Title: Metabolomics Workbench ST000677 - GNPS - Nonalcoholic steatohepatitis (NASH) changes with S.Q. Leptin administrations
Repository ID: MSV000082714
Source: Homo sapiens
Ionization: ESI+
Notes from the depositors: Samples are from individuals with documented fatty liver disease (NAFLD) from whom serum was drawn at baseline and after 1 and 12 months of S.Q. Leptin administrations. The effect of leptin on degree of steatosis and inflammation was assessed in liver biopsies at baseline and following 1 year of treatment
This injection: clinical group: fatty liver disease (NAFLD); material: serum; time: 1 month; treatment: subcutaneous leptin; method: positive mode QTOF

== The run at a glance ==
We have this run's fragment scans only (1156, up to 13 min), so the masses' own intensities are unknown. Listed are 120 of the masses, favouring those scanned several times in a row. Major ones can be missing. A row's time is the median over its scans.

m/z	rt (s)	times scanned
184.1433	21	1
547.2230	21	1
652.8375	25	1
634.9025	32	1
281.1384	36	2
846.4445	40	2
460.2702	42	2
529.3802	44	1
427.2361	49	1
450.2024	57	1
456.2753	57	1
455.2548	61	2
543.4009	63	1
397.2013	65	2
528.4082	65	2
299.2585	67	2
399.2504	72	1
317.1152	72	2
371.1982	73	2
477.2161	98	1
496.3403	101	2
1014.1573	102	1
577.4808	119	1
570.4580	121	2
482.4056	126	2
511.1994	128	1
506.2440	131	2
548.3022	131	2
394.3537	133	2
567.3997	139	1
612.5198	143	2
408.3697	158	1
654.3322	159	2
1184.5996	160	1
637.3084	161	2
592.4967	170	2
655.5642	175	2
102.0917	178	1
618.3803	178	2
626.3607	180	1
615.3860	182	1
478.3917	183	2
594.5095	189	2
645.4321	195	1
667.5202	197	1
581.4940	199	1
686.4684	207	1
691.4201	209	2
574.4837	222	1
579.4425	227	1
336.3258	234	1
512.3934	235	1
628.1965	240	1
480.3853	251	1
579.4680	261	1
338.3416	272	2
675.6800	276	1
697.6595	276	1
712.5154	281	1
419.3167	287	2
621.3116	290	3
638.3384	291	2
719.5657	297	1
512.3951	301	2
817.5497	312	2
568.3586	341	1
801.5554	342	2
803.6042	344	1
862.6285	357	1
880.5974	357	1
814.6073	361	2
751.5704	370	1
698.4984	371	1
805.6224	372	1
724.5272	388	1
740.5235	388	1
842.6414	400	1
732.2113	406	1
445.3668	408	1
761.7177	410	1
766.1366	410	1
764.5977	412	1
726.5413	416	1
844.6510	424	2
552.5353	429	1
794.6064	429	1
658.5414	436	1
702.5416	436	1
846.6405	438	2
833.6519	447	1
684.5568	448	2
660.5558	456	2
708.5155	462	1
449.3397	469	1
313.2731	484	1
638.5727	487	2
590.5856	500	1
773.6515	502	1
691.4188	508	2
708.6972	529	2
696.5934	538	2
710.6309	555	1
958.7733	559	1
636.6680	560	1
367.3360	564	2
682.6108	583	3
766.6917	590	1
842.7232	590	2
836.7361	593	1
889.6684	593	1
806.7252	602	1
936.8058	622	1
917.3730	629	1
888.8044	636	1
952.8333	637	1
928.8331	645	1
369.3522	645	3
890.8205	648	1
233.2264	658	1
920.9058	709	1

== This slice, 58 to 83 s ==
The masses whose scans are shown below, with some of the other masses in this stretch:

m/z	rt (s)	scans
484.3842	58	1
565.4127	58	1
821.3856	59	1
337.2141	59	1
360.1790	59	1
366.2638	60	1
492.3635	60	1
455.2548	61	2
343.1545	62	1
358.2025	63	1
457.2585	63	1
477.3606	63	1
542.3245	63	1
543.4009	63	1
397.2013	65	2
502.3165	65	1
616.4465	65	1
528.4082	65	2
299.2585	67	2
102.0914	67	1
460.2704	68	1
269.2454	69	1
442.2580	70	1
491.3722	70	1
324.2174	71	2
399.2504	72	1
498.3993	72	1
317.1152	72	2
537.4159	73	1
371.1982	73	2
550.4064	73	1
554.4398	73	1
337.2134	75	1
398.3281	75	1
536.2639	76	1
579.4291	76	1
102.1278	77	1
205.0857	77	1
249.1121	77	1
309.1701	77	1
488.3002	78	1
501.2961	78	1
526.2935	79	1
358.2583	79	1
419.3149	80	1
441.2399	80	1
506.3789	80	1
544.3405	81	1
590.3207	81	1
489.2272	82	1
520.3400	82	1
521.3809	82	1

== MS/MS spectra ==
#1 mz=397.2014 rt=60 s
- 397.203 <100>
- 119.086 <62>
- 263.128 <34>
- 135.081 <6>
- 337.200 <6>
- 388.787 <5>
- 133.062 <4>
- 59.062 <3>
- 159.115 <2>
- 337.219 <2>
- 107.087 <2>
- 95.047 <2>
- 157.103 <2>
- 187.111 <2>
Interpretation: Composition C24H29O5+; not identified further.
Possible structures for C24H30O6 [M+H-H2O]+ (probability):
  Dimethyldibenzylidene sorbitol, Cc1ccc(C2OC3COC(c4ccc(C)c(C)c4)OC3C(C(O)CO)O2)cc1C, p=0.21
  Cc1ccc(C)c(C2OC3COC(c4cc(C)ccc4C)OC3C(C(O)CO)O2)c1, p=0.04
  something else, p=0.75
Annotated peaks:
  119.086: C9H11+
  135.081: C9H11O+
  263.128: C15H19O4+
  397.203: C24H29O5+ (precursor)

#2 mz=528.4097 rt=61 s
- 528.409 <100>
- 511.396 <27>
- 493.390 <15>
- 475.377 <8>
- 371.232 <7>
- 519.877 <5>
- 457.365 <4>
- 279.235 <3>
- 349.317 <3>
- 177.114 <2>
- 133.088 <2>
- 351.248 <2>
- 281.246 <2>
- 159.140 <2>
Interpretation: Best ion formula, uncertain: C26H58NO9+. A better scan would help confirm this.

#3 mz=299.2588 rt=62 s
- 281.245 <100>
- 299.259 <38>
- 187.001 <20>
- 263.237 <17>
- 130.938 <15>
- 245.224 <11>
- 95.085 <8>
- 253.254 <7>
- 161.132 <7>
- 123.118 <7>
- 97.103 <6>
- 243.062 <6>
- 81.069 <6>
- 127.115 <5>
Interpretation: Composition C18H35O3+; not identified further. A better scan would help confirm this.

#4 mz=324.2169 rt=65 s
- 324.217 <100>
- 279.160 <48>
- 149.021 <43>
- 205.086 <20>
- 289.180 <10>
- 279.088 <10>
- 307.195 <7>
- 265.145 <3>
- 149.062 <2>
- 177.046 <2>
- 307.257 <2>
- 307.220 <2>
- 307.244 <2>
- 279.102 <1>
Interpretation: Composition C18H30NO4+; not identified further. A better scan would help confirm this.

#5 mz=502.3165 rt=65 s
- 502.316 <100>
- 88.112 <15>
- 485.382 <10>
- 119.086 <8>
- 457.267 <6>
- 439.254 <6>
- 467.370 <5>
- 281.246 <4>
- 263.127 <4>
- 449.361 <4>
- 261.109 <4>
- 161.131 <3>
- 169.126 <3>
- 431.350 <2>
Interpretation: By mass alone: 119.086 C9H11+, 88.112 C5H14N+. No formula scored well. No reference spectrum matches.

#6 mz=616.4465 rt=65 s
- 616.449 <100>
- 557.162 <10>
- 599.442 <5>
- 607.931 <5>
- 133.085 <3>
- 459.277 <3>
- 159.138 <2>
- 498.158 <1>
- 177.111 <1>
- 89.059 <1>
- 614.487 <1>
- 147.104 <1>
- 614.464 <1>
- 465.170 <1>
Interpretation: By mass alone: 89.059 C4H9O2+. No formula scored well. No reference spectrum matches.

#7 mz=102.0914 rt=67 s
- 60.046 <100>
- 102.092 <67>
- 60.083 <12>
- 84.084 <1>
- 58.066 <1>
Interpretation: Best ion formula, uncertain: C5H12NO+.

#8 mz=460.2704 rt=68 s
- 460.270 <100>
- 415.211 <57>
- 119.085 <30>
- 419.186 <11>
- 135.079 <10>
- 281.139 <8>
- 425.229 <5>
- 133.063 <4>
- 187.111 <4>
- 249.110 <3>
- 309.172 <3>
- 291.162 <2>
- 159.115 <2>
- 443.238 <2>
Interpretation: C26H38NO6+; most likely C26H34O6 as [M+NH4]+. No structure assigned.
Annotated peaks:
  119.085: C9H11+
  135.079: C9H11O+
  187.111: C13H15O+
  281.139: C15H21O5+
  415.211: C24H31O6+
  460.270: C26H38NO6+ (precursor)

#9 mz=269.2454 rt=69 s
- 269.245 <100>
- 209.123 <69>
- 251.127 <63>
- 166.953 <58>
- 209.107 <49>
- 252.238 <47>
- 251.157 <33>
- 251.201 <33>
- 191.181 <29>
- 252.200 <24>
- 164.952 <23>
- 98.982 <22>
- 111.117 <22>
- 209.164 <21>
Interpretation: No formula scored well. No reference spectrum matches.

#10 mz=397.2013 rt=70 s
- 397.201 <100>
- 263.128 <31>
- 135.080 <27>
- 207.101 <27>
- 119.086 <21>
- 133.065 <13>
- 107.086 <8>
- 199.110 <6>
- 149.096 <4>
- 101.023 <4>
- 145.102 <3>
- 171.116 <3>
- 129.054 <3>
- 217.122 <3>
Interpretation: Best ion formula, uncertain: C24H29O5+.
Possible structures for C24H30O6 [M+H-H2O]+ (probability):
  Dimethyldibenzylidene sorbitol, Cc1ccc(C2OC3COC(c4ccc(C)c(C)c4)OC3C(C(O)CO)O2)cc1C, p=0.10
  Cc1cc(C)cc(C2OC3COC(c4cc(C)cc(C)c4)OC3C(C(O)CO)O2)c1, p=0.03
  something else, p=0.87
Annotated peaks:
  101.023: C4H5O3+
  107.086: C8H11+
  119.086: C9H11+
  129.054: C6H9O3+
  133.065: C9H9O+
  135.080: C9H11O+
  145.102: C11H13+
  149.096: C10H13O+
  171.116: C13H15+
  207.101: C12H15O3+
  217.122: C14H17O2+
  263.128: C15H19O4+
  397.201: C24H29O5+ (precursor)

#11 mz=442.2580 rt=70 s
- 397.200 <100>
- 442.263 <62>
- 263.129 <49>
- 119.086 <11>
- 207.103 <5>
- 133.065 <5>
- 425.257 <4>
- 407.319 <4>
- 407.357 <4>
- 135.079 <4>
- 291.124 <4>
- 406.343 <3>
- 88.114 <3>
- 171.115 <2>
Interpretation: Mass differences fit C2H7N to 397.200. By mass alone: 119.086 C9H11+. No formula scored well. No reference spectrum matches.

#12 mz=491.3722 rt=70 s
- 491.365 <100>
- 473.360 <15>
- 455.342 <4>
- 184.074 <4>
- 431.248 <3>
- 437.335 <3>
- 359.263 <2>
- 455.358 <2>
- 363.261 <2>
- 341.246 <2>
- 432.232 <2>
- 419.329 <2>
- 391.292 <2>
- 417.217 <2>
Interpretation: Mass differences fit H2O to 473.360. No formula scored well. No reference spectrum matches.

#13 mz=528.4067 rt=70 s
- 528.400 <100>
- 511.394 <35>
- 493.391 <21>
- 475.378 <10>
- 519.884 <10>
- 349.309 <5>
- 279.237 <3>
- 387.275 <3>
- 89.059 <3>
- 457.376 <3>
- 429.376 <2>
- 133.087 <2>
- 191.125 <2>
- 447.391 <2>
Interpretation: By mass alone: 89.059 C4H9O2+. No formula scored well. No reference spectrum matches.

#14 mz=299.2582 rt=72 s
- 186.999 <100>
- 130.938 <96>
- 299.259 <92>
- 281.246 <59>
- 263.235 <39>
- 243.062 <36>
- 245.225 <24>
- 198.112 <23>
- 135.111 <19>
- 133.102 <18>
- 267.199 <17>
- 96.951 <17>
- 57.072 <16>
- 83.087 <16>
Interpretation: Composition C18H35O3+; not identified further. A better scan would help confirm this.

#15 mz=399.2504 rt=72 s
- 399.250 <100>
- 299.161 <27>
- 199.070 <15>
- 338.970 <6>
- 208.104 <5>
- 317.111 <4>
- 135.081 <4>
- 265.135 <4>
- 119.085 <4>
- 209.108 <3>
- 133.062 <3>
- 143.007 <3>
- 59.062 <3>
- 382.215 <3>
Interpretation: [M+H]+ of C18H39O7P; best candidate, uncertain: Tri(butoxyethyl)phosphate, CCCCOCCOP(=O)(OCCOCCCC)OCCOCCCC.

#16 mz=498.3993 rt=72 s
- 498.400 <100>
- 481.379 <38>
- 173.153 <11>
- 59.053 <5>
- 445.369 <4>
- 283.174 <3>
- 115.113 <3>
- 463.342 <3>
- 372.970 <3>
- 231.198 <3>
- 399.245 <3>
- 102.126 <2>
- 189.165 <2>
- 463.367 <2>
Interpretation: Best ion formula, uncertain: C25H56NO8+. A better scan would help confirm this.

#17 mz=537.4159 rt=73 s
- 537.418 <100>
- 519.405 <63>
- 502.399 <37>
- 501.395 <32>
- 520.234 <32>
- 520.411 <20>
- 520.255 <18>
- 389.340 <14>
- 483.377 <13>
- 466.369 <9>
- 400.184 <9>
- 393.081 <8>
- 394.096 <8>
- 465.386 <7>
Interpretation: Best ion formula, uncertain: C32H57O6+.
Annotated peaks:
  389.340: C26H45O2+
  501.395: C32H53O4+
  502.399: C32H54O4+•
  519.405: C32H55O5+
  537.418: C32H57O6+ (precursor)

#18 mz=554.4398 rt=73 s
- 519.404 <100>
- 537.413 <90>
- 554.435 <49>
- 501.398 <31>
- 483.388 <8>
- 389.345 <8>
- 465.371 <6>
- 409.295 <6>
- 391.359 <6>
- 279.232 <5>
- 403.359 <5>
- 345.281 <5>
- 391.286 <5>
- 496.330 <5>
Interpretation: Mass differences fit NH3 to 537.413, H2O + NH3 to 519.404. No formula scored well. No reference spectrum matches.

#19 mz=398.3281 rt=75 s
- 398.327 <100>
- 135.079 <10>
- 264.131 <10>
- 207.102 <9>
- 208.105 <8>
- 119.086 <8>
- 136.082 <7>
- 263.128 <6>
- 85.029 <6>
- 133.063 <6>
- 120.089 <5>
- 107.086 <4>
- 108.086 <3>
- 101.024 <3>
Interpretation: Best ion formula, uncertain: C23H44NO4+.

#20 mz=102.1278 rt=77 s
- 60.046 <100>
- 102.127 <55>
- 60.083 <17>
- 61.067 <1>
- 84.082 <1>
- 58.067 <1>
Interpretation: Best ion formula, uncertain: C6H16N+.

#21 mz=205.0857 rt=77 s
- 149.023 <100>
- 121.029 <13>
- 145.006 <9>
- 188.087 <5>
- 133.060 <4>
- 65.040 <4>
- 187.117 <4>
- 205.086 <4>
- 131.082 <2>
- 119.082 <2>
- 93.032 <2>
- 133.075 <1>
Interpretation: Composition C12H13O3+; not identified further. A better scan would help confirm this.
Possible structures for C12H14O4 [M+H-H2O]+ (probability):
  Monobutyl phthalate, CCCCOC(=O)c1ccccc1C(=O)O, p=0.27
  something else, p=0.73
Annotated peaks:
  121.029: C7H5O2+
  149.023: C8H5O3+
  205.086: C12H13O3+ (precursor)

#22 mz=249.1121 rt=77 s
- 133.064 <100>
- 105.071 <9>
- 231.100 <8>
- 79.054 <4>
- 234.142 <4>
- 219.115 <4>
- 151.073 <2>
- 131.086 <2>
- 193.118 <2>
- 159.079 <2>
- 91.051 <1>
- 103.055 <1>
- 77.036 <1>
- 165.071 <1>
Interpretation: Ranked ion formulas (unconfirmed): C14H17O4+ 0.95. Top candidate: [M+H]+ of C14H16O4. Under C14H17O4+: assigned ions: 133.064 C9H9O+, 79.054 C6H7+. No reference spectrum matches.

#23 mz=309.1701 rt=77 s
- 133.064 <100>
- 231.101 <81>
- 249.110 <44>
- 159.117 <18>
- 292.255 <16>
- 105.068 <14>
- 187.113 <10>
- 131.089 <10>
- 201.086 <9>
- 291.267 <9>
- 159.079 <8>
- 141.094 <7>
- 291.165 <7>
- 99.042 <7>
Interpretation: Best ion formula, uncertain: C17H25O5+. The call may need more than this one scan.
Annotated peaks:
  133.064: C9H9O+
  159.117: C12H15+
  231.101: C14H15O3+

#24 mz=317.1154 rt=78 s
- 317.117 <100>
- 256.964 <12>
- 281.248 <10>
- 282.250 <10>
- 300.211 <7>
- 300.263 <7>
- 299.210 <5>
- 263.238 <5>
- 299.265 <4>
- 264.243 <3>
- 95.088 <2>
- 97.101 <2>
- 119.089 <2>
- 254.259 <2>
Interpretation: By mass alone: 97.101 C7H13+. No formula scored well. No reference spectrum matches.

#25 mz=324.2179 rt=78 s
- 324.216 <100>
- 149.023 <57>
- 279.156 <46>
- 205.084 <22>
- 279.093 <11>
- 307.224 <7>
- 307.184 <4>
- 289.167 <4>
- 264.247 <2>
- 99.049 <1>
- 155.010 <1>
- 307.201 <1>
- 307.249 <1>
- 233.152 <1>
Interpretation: Best ion formula, uncertain: C18H30NO4+. A better scan would help confirm this.

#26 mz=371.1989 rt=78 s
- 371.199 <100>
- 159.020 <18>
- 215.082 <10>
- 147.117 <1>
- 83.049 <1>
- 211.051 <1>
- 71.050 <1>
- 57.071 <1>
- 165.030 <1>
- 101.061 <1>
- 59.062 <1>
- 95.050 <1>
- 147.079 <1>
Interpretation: Likely metal adduct ion.

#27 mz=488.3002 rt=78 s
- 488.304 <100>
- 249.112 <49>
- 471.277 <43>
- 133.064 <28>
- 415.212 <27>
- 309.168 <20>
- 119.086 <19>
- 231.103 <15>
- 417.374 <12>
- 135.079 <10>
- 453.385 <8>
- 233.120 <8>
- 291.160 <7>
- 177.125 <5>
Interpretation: By mass alone: 119.086 C9H11+. No formula scored well. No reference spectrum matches.

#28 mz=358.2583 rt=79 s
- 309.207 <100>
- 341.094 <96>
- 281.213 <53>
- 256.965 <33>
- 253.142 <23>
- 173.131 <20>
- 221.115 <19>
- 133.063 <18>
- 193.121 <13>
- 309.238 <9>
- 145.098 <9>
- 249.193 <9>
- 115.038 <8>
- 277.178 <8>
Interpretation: Best ion formula, uncertain: C19H36NO5+. The call may need more than this one scan.

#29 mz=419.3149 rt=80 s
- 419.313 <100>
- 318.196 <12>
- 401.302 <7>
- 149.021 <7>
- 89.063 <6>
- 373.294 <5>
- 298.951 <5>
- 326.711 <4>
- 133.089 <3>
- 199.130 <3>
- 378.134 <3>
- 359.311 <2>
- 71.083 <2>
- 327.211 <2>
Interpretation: Best ion formula, uncertain: C26H43O4+. The call may need more than this one scan.

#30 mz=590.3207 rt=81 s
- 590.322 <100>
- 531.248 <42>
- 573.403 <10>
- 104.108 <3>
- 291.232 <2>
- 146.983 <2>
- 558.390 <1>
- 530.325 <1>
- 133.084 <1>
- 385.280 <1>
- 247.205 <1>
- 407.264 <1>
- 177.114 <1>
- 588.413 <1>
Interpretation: Probably LPC 22:6, C30H50NO7P, as [M+Na]+.
Annotated peaks:
  146.983: C2H5NaO4P+
  291.232: C19H31O2+
  531.248: C27H41NaO7P+
  590.322: C30H50NNaO7P+ (precursor)

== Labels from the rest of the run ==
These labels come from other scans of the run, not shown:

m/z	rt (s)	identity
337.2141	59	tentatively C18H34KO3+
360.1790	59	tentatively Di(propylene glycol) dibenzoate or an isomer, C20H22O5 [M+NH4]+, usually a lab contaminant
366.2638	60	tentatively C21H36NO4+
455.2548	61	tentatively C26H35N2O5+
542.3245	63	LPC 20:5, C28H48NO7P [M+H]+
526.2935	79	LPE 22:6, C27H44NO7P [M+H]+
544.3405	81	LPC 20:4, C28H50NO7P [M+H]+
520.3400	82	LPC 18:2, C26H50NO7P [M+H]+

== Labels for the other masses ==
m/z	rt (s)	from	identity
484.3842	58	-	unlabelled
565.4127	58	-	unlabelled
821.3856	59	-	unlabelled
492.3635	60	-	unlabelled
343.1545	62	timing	probably [M+H]+ of the molecule that gives 360.1790 (tentatively Di(propylene glycol) dibenzoate or an isomer), usually a lab contaminant
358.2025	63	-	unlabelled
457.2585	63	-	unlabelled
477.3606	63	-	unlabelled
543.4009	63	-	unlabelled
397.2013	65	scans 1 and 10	C24H29O5+
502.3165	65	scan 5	unlabelled
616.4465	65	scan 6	unlabelled
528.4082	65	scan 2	tentatively C26H58NO9+
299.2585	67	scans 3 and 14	probably C18H35O3+
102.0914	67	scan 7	tentatively C5H12NO+
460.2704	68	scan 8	probably C26H34O6 [M+NH4]+
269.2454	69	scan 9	unlabelled
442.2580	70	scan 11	unlabelled
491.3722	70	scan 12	unlabelled
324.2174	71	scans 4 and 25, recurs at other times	probably C18H30NO4+ (perhaps background, or a peak's tail)
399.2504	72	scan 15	tentatively Tri(butoxyethyl)phosphate, C18H39O7P [M+H]+, usually a lab contaminant
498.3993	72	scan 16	tentatively C25H56NO8+
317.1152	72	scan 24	unlabelled
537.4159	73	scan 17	tentatively C32H57O6+
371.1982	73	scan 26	probably a metal adduct ion
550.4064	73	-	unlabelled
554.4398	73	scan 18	unlabelled
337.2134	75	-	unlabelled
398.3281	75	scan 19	tentatively C23H44NO4+
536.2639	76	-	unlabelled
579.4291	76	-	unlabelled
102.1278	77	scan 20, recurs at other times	tentatively C6H16N+ (perhaps background, or a peak's tail)
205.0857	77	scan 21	probably C12H13O3+
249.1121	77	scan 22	unlabelled
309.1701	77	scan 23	tentatively C17H25O5+
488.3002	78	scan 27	unlabelled
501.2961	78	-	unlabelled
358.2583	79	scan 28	tentatively C19H36NO5+
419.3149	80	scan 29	tentatively C26H43O4+
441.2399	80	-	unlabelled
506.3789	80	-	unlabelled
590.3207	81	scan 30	likely LPC 22:6, C30H50NO7P [M+Na]+
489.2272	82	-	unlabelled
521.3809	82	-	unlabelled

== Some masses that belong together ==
- At 59 s, 2 masses probably come from one molecule, tentatively Di(propylene glycol) dibenzoate or an isomer (C20H22O5), usually a lab contaminant: 360.1790 [M+NH4]+ and 343.1545 [M+H]+.